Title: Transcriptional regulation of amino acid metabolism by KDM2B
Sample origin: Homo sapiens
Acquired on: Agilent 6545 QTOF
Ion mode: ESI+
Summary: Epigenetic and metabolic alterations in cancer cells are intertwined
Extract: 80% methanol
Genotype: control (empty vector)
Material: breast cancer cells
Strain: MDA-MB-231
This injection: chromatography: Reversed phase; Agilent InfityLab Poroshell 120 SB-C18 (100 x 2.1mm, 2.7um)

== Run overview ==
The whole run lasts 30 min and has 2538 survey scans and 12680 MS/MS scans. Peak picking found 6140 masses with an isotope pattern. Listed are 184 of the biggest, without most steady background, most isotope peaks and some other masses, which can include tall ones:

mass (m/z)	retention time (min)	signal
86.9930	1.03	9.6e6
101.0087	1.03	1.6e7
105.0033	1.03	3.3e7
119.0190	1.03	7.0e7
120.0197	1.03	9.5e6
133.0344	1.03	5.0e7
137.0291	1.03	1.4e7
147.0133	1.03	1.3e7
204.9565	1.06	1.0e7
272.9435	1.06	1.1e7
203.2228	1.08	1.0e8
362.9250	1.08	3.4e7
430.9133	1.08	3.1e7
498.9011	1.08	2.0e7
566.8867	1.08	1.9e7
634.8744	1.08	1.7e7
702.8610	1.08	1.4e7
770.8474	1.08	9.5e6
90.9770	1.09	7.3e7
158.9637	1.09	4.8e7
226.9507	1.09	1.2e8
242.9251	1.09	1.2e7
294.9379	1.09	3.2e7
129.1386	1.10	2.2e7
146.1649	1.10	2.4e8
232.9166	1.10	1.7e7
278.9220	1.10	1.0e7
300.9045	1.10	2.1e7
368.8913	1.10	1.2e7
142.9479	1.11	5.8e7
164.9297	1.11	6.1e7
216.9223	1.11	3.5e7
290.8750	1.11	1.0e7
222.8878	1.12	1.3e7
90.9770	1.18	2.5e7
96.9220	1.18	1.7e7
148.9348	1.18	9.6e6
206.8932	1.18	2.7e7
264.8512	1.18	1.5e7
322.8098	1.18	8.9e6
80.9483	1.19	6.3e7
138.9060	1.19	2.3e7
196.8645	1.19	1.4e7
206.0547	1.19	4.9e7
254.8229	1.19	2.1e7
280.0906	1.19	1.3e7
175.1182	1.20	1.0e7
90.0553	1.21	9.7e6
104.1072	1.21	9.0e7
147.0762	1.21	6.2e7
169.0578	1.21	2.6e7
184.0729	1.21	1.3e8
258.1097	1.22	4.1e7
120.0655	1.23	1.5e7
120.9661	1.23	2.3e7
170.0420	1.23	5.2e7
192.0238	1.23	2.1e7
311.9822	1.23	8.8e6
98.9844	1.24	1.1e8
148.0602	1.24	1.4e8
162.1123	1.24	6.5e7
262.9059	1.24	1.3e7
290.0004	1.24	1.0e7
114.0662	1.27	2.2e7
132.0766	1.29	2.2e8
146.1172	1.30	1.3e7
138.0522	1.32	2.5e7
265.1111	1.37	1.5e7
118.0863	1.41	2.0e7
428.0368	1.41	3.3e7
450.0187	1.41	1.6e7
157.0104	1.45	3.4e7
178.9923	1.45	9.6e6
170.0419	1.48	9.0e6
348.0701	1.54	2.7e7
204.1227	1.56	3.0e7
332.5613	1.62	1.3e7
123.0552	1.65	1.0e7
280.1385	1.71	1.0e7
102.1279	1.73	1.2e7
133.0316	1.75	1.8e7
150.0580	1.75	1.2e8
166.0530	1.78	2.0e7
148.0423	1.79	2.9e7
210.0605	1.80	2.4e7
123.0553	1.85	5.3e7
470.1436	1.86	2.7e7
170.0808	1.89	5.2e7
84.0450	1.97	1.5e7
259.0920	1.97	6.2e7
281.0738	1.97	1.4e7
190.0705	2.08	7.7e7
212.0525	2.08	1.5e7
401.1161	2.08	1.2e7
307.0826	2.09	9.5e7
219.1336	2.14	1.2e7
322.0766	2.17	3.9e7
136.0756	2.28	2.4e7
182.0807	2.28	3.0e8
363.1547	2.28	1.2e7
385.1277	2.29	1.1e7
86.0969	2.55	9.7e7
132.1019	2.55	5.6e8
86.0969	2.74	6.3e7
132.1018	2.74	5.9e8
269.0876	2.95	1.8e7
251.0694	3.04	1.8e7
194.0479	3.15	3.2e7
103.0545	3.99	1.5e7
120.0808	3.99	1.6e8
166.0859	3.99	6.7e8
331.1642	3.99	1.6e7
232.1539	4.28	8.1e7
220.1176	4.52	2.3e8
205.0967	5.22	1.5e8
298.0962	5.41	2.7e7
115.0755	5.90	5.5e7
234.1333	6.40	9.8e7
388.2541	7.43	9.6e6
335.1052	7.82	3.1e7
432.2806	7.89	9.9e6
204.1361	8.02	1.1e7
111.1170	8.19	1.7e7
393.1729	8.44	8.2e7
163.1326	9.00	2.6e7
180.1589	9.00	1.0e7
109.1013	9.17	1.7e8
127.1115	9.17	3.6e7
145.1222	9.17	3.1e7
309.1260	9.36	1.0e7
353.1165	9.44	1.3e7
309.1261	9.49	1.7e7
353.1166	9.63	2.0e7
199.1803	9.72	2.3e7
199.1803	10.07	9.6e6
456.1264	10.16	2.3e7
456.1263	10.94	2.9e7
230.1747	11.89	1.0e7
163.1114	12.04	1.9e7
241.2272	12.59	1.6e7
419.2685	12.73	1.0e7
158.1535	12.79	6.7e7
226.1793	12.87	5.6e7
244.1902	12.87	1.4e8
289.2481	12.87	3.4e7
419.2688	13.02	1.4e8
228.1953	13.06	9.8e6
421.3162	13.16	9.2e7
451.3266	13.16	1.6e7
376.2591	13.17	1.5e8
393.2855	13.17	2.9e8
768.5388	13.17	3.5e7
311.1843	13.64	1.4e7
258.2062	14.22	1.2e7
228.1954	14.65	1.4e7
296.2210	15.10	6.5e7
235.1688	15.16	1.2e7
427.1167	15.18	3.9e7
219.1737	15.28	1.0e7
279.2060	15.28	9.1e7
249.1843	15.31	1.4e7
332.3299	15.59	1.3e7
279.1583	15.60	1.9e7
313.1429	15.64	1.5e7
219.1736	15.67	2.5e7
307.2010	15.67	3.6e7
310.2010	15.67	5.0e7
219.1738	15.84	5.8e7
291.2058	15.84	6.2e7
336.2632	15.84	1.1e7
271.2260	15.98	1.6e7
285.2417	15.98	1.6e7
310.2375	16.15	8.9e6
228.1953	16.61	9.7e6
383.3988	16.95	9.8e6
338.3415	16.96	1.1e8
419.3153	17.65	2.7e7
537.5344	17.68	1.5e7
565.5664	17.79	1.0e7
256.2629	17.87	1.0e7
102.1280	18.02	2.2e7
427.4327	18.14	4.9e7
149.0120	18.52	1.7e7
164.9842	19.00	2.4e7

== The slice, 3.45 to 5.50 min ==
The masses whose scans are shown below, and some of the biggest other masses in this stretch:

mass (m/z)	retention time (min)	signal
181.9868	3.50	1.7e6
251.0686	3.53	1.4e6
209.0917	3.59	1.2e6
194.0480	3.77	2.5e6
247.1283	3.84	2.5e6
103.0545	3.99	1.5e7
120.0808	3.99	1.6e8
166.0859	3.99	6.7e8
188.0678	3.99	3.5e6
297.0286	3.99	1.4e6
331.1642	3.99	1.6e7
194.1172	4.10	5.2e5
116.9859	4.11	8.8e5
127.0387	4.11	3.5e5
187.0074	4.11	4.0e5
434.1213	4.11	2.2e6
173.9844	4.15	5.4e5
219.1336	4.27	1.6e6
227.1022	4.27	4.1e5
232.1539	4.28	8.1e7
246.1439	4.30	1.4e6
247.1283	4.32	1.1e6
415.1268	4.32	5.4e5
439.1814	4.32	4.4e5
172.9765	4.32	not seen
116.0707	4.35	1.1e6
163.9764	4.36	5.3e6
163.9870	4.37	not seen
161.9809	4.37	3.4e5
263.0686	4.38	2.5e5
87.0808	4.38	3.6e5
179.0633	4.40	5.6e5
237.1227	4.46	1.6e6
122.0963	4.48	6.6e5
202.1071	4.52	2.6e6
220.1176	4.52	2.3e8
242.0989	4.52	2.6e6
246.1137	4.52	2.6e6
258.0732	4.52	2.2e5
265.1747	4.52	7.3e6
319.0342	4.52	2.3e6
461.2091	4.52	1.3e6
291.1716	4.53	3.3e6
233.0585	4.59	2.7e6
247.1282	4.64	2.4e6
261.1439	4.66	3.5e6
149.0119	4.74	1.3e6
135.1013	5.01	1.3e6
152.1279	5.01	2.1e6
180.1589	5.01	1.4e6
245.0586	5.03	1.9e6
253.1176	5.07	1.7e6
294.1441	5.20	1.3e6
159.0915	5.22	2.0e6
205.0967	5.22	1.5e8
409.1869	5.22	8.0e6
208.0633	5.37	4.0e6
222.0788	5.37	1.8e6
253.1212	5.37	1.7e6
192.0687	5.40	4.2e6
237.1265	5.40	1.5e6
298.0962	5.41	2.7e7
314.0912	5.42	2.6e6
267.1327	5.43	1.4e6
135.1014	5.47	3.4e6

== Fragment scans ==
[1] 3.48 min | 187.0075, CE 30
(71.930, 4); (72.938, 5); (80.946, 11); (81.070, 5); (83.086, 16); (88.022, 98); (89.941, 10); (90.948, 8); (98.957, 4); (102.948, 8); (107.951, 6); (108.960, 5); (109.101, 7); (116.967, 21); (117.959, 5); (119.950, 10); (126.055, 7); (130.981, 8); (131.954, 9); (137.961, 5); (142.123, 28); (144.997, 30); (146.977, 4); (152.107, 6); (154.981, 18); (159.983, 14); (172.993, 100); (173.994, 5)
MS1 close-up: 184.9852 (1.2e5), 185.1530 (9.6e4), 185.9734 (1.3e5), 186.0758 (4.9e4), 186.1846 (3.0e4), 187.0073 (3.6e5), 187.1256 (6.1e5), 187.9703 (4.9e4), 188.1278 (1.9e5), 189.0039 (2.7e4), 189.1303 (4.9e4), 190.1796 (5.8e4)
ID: No annotation. The spectrum may be mixed.

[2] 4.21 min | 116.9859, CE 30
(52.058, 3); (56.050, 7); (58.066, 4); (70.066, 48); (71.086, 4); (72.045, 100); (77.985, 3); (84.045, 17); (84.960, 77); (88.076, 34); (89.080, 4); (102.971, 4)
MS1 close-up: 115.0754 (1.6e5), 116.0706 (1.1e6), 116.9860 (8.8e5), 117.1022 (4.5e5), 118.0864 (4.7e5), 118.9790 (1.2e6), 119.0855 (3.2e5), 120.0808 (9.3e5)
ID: Mass differences fit CH4O to 84.960.

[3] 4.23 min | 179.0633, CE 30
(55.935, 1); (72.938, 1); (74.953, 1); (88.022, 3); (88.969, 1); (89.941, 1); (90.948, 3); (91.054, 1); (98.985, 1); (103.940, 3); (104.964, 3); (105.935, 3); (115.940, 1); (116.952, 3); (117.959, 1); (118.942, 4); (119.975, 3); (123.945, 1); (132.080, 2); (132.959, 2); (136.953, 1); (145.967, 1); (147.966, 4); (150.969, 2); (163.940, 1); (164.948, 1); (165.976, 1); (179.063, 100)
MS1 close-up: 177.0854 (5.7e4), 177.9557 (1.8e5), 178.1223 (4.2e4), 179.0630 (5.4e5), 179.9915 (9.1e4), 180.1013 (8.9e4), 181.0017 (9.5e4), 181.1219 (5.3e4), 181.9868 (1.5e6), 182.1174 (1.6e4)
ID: Likely inorganic or metal-containing ion.

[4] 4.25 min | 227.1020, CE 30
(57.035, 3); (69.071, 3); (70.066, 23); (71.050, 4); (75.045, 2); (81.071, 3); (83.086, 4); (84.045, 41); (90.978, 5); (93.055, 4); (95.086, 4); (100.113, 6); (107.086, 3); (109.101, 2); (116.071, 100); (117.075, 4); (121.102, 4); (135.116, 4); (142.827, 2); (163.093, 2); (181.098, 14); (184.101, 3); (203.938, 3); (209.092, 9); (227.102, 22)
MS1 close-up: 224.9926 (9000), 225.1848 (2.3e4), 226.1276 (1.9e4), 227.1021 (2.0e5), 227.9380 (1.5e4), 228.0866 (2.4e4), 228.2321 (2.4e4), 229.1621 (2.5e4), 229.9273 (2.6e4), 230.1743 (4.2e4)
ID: Tentatively PyroGlu-Pro, O=C1CCC(C(=O)N2CCCC2C(=O)O)N1 or a related isomer (C10H14N2O4, [M+H]+).
Fragment ions:
  70.066 C4H8N+
  84.045 C4H6NO+
  93.055 C3H9O3+
  116.071 C5H10NO2+
  181.098 C9H13N2O2+ loss of CH2O2
  227.102 precursor

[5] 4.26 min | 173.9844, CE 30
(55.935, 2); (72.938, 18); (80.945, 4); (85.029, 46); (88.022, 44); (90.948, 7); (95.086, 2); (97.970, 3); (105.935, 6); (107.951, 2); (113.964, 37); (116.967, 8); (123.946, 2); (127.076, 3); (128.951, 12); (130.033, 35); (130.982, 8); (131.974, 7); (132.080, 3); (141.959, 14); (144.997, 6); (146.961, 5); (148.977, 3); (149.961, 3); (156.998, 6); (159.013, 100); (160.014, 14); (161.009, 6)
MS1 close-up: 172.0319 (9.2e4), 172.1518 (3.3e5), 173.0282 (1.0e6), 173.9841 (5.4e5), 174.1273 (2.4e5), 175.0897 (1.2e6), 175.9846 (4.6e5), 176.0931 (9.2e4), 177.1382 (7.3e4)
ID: Likely inorganic or metal-containing ion.

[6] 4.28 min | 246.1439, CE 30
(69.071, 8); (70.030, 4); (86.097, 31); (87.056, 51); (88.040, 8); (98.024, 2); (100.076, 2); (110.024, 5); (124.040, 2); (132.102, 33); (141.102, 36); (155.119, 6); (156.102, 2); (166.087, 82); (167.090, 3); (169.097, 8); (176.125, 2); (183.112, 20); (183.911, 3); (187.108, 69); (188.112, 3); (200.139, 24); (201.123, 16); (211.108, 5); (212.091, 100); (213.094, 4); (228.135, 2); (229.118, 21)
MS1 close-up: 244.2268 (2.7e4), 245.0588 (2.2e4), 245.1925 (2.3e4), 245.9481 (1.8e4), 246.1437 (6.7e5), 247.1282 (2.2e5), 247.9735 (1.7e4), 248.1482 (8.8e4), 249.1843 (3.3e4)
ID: Ion C10H20N3O4+, likely [M+H]+ of C10H19N3O4; structure open.
Fragment ions:
  69.071 C5H9+
  86.097 C5H12N+
  87.056 C3H7N2O+
  88.040 C3H6NO2+
  110.024 C5H4NO2+
  132.102 C6H14NO2+
  141.102 C7H13N2O+
  155.119 C8H15N2O+ loss of C2H5NO3
  166.087 C9H12NO2+
  169.097 C8H13N2O2+ loss of C2H7NO2
  187.108 C8H15N2O3+ loss of C2H5NO
  211.108 C10H15N2O3+ loss of H2O + NH3
Chance of each structure for C10H19N3O4 [M+H]+:
  Asparaginyl-Isoleucine, CCC(C)C(NC(=O)C(N)CC(N)=O)C(=O)O: 18%
  Asn-Leu, CC(C)CC(NC(=O)C(N)CC(N)=O)C(=O)O: 4%
  other: 78%

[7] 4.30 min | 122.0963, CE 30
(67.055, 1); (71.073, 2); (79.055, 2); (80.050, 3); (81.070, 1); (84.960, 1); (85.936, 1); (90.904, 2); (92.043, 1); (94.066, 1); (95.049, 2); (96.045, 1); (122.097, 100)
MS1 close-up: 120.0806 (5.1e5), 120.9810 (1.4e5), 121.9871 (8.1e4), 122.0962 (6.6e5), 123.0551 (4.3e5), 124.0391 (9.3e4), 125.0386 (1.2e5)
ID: Ion formula probably C8H12N+.
Fragment ions:
  67.055 C5H7+ loss of C3H5N
  79.055 C6H7+ loss of C2H5N
  80.050 C5H6N+ loss of C3H6
  81.070 C6H9+ loss of C2H3N
  94.066 C6H8N+ loss of C2H4
  122.097 precursor

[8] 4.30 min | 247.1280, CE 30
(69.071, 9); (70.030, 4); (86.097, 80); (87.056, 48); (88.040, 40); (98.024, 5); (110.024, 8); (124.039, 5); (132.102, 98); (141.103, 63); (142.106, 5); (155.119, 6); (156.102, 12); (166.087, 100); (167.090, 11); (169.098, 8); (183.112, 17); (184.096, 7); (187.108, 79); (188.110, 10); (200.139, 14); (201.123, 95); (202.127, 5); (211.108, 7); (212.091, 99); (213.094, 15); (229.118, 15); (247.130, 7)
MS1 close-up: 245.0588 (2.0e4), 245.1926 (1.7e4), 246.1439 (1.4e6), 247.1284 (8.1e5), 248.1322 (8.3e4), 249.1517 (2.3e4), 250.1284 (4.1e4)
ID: Tentatively aspartylleucine, CC(C)CC(NC(=O)C(N)CC(=O)O)C(=O)O or a related isomer (C10H18N2O5, [M+H]+). Likely class: Carboxylic acids and derivatives.
Fragment ions:
  69.071 C5H9+
  86.097 C5H12N+
  87.056 C3H7N2O+
  88.040 C3H6NO2+
  98.024 C4H4NO2+
  110.024 C5H4NO2+
  124.039 C6H6NO2+
  132.102 C6H14NO2+
  141.103 C7H13N2O+
  155.119 C8H15N2O+ loss of C2H4O4
  156.102 C8H14NO2+ loss of C2H5NO3
  166.087 C9H12NO2+
  169.098 C8H13N2O2+ loss of C2H6O3
  187.108 C8H15N2O3+ loss of C2H4O2
  211.108 C10H15N2O3+ loss of 2 H2O
  229.118 C10H17N2O4+ loss of H2O
  247.130 precursor

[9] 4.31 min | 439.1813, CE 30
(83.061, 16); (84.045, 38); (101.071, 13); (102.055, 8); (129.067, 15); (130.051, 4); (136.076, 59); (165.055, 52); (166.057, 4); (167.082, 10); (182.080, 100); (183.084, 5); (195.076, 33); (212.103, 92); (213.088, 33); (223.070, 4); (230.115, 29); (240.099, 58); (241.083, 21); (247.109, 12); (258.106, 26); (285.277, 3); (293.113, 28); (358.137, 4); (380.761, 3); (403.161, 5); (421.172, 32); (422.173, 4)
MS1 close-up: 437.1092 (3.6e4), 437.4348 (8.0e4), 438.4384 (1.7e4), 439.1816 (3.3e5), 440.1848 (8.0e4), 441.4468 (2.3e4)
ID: Tentatively Gln-Glu-Tyr, NC(=O)CCC(N)C(=O)NC(CCC(=O)O)C(=O)NC(Cc1ccc(O)cc1)C(=O)O or a related isomer (C19H26N4O8, [M+H]+).
Fragment ions:
  83.061 C4H7N2+
  84.045 C4H6NO+
  101.071 C4H9N2O+
  102.055 C4H8NO2+
  129.067 C5H9N2O2+
  136.076 C8H10NO+
  165.055 C9H9O3+
  167.082 C8H11N2O2+
  182.080 C7H10N4O2+•
  212.103 C9H14N3O3+
  213.088 C9H13N2O4+
  230.115 C9H16N3O4+
  240.099 C10H14N3O4+
  241.083 C10H13N2O5+
  247.109 C13H15N2O3+
  421.172 C19H25N4O7+ loss of H2O
Chance of each structure for C19H26N4O8 [M+H]+:
  Gln-Glu-Tyr, NC(=O)CCC(N)C(=O)NC(CCC(=O)O)C(=O)NC(Cc1ccc(O)cc1)C(=O)O: 41%
  Glu-Gln-Tyr, NC(=O)CCC(NC(=O)C(N)CCC(=O)O)C(=O)NC(Cc1ccc(O)cc1)C(=O)O: 15%
  other: 44%

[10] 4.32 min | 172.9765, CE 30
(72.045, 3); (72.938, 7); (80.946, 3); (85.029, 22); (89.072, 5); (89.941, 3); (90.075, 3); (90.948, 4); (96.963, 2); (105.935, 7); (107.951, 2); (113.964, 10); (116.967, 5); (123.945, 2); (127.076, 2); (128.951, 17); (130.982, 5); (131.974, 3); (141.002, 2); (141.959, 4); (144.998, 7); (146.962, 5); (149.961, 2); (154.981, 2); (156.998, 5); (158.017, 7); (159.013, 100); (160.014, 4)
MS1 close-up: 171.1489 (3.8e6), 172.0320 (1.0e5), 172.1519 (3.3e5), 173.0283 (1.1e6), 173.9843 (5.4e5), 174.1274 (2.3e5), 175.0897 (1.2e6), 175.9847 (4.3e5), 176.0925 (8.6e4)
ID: Likely inorganic or metal-containing ion.

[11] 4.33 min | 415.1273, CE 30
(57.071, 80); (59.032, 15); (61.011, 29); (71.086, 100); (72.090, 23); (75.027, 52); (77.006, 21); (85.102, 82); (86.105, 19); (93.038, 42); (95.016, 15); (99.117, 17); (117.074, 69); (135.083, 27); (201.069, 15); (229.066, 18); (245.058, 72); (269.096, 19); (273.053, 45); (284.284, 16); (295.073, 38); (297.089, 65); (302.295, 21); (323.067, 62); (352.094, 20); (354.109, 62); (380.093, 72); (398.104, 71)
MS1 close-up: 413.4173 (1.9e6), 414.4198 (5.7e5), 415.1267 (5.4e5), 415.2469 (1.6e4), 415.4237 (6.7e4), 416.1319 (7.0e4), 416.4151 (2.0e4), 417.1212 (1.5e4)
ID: Mass differences fit NH3 to 398.104, H2O + NH3 to 380.093. Small ions: 99.117 C7H15+, 85.102 C6H13+. The spectrum may be mixed.

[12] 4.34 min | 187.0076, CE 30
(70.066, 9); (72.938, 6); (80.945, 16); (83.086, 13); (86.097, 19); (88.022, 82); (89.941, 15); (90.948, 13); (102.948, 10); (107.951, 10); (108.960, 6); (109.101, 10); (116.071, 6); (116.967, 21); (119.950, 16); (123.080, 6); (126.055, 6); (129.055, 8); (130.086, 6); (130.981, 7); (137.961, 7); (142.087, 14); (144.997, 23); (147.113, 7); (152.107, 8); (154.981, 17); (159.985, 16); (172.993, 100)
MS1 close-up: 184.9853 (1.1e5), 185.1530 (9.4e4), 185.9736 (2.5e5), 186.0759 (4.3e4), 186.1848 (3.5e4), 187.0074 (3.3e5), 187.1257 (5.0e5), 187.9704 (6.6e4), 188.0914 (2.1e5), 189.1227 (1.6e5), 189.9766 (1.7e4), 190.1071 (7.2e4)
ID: Unassigned. The spectrum may be mixed.

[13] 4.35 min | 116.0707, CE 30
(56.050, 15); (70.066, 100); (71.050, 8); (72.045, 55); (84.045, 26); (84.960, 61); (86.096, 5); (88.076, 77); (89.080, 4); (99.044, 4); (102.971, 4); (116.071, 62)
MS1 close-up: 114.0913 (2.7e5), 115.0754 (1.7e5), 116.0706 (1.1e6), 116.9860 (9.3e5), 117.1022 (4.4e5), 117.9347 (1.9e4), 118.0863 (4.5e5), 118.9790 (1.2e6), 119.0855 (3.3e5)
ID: Ion C5H10NO2+, likely [M+H]+ of C5H9NO2; structure open.
Fragment ions:
  56.050 C3H6N+ loss of C2H4O2
  70.066 C4H8N+ loss of CH2O2
  71.050 C4H7O+ loss of CH3NO
  72.045 C3H6NO+ loss of C2H4O
  84.045 C4H6NO+ loss of CH4O
  88.076 C4H10NO+ loss of CO
  116.071 precursor

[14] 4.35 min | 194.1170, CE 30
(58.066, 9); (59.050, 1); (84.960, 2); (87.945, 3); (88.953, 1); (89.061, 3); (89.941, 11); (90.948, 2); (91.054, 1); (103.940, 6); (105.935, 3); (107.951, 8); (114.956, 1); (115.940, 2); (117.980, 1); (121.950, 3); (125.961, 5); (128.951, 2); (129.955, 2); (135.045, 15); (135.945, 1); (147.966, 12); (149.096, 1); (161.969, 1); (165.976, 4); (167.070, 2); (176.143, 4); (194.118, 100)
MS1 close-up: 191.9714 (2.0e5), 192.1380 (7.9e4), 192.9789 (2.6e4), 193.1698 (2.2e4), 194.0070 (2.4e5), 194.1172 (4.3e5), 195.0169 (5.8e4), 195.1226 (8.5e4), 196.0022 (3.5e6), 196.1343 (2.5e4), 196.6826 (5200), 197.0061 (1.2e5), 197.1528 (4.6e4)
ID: Ion formula probably C11H16NO2+.

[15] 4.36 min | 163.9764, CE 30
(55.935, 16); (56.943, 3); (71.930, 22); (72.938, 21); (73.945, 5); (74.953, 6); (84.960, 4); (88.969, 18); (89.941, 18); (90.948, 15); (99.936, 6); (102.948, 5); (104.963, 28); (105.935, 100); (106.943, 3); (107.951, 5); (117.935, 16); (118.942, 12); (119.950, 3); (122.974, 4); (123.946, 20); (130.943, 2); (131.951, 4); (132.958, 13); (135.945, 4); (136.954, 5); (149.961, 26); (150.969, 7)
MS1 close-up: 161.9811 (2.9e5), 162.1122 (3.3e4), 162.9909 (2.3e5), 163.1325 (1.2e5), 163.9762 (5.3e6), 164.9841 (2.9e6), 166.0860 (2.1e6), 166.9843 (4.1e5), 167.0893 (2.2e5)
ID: Likely inorganic or metal-containing ion.

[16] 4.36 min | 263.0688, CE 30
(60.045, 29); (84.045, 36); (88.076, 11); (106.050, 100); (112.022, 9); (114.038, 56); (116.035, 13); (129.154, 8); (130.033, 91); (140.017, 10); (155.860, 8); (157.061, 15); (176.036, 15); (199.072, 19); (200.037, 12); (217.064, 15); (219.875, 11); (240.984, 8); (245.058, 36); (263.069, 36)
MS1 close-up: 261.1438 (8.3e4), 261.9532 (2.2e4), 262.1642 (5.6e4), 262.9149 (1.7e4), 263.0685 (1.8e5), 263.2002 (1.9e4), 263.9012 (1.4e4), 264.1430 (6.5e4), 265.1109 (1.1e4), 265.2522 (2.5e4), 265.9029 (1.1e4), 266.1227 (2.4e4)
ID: Ion C9H15N2O5S+, likely [M+H]+ of C9H14N2O5S; structure open.
Fragment ions:
  60.045 C2H6NO+
  84.045 C4H6NO+
  88.076 C4H10NO+
  106.050 C3H8NO3+
  112.022 C5H6NS+
  114.038 C5H8NS+
  116.035 C4H6NO3+
  130.033 C5H8NOS+
  140.017 C6H6NOS+
  157.061 C6H9N2O3+
  199.072 C8H11N2O4+ loss of CH4OS
  263.069 precursor

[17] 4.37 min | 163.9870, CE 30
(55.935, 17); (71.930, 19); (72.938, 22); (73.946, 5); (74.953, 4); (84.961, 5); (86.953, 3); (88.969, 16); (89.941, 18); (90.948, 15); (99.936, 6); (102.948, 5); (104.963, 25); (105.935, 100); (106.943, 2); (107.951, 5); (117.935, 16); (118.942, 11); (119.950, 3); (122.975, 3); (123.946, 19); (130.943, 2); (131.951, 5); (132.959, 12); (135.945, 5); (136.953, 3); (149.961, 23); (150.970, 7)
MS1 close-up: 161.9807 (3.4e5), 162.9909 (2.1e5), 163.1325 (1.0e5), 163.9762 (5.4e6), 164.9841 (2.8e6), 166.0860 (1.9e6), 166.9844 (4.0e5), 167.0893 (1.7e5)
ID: Likely inorganic or metal-containing ion.

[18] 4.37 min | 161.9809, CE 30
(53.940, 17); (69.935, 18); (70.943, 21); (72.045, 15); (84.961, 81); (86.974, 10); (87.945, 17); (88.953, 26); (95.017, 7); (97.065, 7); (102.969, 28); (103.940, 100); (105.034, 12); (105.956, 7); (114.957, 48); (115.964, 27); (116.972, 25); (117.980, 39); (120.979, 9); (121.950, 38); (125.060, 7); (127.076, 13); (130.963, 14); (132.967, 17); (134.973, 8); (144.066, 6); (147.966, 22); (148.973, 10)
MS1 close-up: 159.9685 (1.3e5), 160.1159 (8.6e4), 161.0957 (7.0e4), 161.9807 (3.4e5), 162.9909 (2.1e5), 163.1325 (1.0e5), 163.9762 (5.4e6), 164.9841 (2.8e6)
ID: Likely inorganic or metal-containing ion.

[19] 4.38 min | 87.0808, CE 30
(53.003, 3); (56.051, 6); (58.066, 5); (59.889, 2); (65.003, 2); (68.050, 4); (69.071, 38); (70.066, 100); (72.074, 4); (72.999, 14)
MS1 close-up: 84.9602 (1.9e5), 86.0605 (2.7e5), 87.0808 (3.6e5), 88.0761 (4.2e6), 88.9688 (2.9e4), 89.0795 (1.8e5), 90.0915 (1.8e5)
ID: Mass differences fit H2O to 69.071.

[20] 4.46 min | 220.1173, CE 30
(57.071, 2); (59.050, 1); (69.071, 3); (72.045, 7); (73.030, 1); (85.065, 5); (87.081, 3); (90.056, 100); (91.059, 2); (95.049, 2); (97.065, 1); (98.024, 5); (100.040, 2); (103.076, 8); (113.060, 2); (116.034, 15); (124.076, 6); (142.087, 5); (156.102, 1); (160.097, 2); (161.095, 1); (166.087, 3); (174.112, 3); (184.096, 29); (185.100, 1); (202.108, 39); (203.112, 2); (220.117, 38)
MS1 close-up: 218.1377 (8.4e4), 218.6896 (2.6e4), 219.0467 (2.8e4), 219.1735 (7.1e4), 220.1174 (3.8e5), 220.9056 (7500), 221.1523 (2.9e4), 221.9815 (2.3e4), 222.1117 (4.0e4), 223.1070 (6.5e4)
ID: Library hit: pantothenic acid; C9H17NO5; [M+H]+; CC(C)(CO)C(O)C(=O)NCCC(=O)O.
Fragment ions:
  57.071 C4H9+
  59.050 C3H7O+
  69.071 C5H9+
  72.045 C3H6NO+
  73.030 C3H5O2+
  85.065 C5H9O+
  87.081 C5H11O+
  90.056 C3H8NO2+
  95.049 C6H7O+
  98.024 C4H4NO2+
  100.040 C4H6NO2+
  103.076 C5H11O2+ (piece *C(O)C(C)(C)CO)
  113.060 C6H9O2+
  116.034 C4H6NO3+ (piece *C(=O)NCCC(=O)O)
  124.076 C7H10NO+
  142.087 C7H12NO2+ loss of C2H6O3
  156.102 C8H14NO2+ loss of CH2O2 + H2O
  160.097 C7H14NO3+ (piece *CNC(=O)C(O)C(C)(C)CO)
  166.087 C9H12NO2+ loss of 3 H2O
  174.112 C8H16NO3+ loss of CH2O2
  202.108 C9H16NO4+ loss of H2O
  220.117 precursor

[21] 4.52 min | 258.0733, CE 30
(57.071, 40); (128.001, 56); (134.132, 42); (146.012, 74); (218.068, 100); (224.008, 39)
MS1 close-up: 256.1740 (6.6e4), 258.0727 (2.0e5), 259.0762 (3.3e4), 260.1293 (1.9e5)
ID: Elutes with scan 20, and together they fit one molecule, C9H17NO5, as [M+H]+ there and [M+K]+ here. That would make the ion C9H17KNO5+.

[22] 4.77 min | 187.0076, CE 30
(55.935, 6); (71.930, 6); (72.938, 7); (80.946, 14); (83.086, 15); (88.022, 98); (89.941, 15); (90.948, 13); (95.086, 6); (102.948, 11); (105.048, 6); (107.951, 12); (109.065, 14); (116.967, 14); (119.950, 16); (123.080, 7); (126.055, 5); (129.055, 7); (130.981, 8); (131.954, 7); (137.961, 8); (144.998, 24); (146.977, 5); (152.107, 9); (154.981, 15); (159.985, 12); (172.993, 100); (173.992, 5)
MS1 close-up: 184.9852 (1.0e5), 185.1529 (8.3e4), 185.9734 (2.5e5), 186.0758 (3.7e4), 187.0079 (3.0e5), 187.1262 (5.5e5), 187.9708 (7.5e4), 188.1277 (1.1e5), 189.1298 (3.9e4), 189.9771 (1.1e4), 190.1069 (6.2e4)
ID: No confident match or formula. The spectrum may be mixed.

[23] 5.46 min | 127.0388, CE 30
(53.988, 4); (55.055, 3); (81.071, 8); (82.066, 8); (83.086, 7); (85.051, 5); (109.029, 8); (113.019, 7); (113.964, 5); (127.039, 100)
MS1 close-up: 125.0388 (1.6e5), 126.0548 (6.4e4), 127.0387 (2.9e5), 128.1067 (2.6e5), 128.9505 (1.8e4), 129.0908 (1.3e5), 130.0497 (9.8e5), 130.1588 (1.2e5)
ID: Ion formula probably C6H7O3+. A better scan would help confirm this.

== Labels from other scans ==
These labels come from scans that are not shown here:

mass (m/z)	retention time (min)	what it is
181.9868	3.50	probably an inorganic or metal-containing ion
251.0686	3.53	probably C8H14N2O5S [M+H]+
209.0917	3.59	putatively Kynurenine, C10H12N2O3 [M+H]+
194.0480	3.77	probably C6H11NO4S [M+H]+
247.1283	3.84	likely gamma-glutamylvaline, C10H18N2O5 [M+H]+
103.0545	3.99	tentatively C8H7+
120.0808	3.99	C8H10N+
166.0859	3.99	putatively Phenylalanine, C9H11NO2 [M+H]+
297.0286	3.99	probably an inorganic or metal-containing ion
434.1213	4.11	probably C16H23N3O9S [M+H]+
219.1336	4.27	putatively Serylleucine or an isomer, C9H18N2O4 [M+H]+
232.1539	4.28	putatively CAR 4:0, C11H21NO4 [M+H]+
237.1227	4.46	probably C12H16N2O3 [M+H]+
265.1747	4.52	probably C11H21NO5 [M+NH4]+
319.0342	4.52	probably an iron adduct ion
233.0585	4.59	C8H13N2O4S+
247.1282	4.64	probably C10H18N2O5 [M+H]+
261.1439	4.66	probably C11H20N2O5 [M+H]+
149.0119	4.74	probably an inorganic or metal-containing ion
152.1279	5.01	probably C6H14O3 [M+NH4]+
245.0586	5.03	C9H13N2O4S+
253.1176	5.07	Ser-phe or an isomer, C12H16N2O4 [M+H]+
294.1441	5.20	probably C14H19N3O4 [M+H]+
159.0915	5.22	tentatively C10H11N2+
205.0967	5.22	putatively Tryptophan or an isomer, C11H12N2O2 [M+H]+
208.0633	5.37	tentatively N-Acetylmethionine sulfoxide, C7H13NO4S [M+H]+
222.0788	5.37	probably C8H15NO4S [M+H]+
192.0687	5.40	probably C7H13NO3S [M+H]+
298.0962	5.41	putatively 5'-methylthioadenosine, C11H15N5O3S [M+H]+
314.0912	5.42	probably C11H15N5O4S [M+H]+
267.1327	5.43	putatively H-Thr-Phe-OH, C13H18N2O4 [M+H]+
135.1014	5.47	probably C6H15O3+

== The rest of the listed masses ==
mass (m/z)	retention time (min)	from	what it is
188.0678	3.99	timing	probably [M+Na]+ of the molecule that gives 166.0859 (putatively Phenylalanine)
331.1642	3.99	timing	probably [2M+H]+ of the molecule that gives 166.0859 (putatively Phenylalanine)
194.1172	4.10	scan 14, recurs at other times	tentatively C11H16NO2+ (perhaps background, or a peak's tail)
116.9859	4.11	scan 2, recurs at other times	not assigned (perhaps background, or a peak's tail)
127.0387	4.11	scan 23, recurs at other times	tentatively C6H7O3+ (perhaps background, or a peak's tail)
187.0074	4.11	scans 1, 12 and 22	not assigned
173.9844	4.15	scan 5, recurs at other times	probably an inorganic or metal-containing ion (perhaps background, or a peak's tail)
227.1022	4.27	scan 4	tentatively PyroGlu-Pro or an isomer, C10H14N2O4 [M+H]+
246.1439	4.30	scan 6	probably C10H19N3O4 [M+H]+
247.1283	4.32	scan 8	tentatively aspartylleucine or an isomer, C10H18N2O5 [M+H]+
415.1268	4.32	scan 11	not assigned
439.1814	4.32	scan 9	tentatively Gln-Glu-Tyr or an isomer, C19H26N4O8 [M+H]+
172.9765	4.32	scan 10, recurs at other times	probably an inorganic or metal-containing ion (not in the survey scan, so doubtful) (perhaps background, or a peak's tail)
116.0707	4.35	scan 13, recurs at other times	probably C5H9NO2 [M+H]+ (perhaps background, or a peak's tail)
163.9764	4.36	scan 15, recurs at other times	probably an inorganic or metal-containing ion (perhaps background, or a peak's tail)
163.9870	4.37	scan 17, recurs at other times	probably an inorganic or metal-containing ion (not in the survey scan, so doubtful) (perhaps background, or a peak's tail)
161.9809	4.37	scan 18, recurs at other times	probably an inorganic or metal-containing ion (perhaps background, or a peak's tail)
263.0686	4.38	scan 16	probably C9H14N2O5S [M+H]+
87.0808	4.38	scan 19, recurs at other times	not assigned (perhaps background, or a peak's tail)
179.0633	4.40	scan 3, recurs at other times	probably an inorganic or metal-containing ion (perhaps background, or a peak's tail)
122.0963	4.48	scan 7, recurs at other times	tentatively C8H12N+ (perhaps background, or a peak's tail)
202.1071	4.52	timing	probably [M+H-H2O]+ of the molecule that gives 220.1176 (putatively pantothenic acid)
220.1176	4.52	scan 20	putatively pantothenic acid, C9H17NO5 [M+H]+
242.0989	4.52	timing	probably [M+Na]+ of the molecule that gives 220.1176 (putatively pantothenic acid)
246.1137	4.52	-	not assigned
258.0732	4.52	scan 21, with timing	probably [M+K]+ of the molecule that gives 220.1176 (putatively pantothenic acid)
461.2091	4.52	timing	probably [2M+Na]+ of the molecule that gives 220.1176 (putatively pantothenic acid)
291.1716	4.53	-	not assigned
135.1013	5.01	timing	probably [M+H]+ of the molecule that gives 152.1279 (C6H14O3)
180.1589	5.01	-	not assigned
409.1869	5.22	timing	probably [2M+H]+ of the molecule that gives 205.0967 (putatively Tryptophan or an isomer)
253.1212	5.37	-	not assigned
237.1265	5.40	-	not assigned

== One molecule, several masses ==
- At 3.99 min, 3 masses probably come from one molecule, putatively Phenylalanine (C9H11NO2): 166.0859 [M+H]+, 188.0678 [M+Na]+ and 331.1642 [2M+H]+.
- At 4.52 min, 5 masses probably come from one molecule, putatively pantothenic acid (C9H17NO5): 220.1176 [M+H]+, 242.0989 [M+Na]+, 258.0732 [M+K]+, 202.1071 [M+H-H2O]+ and 461.2091 [2M+Na]+.
- At 5.01 min, 2 masses probably come from one molecule, C6H14O3: 152.1279 [M+NH4]+ and 135.1013 [M+H]+.
- At 5.22 min, 2 masses probably come from one molecule, putatively Tryptophan or an isomer (C11H12N2O2): 205.0967 [M+H]+ and 409.1869 [2M+H]+.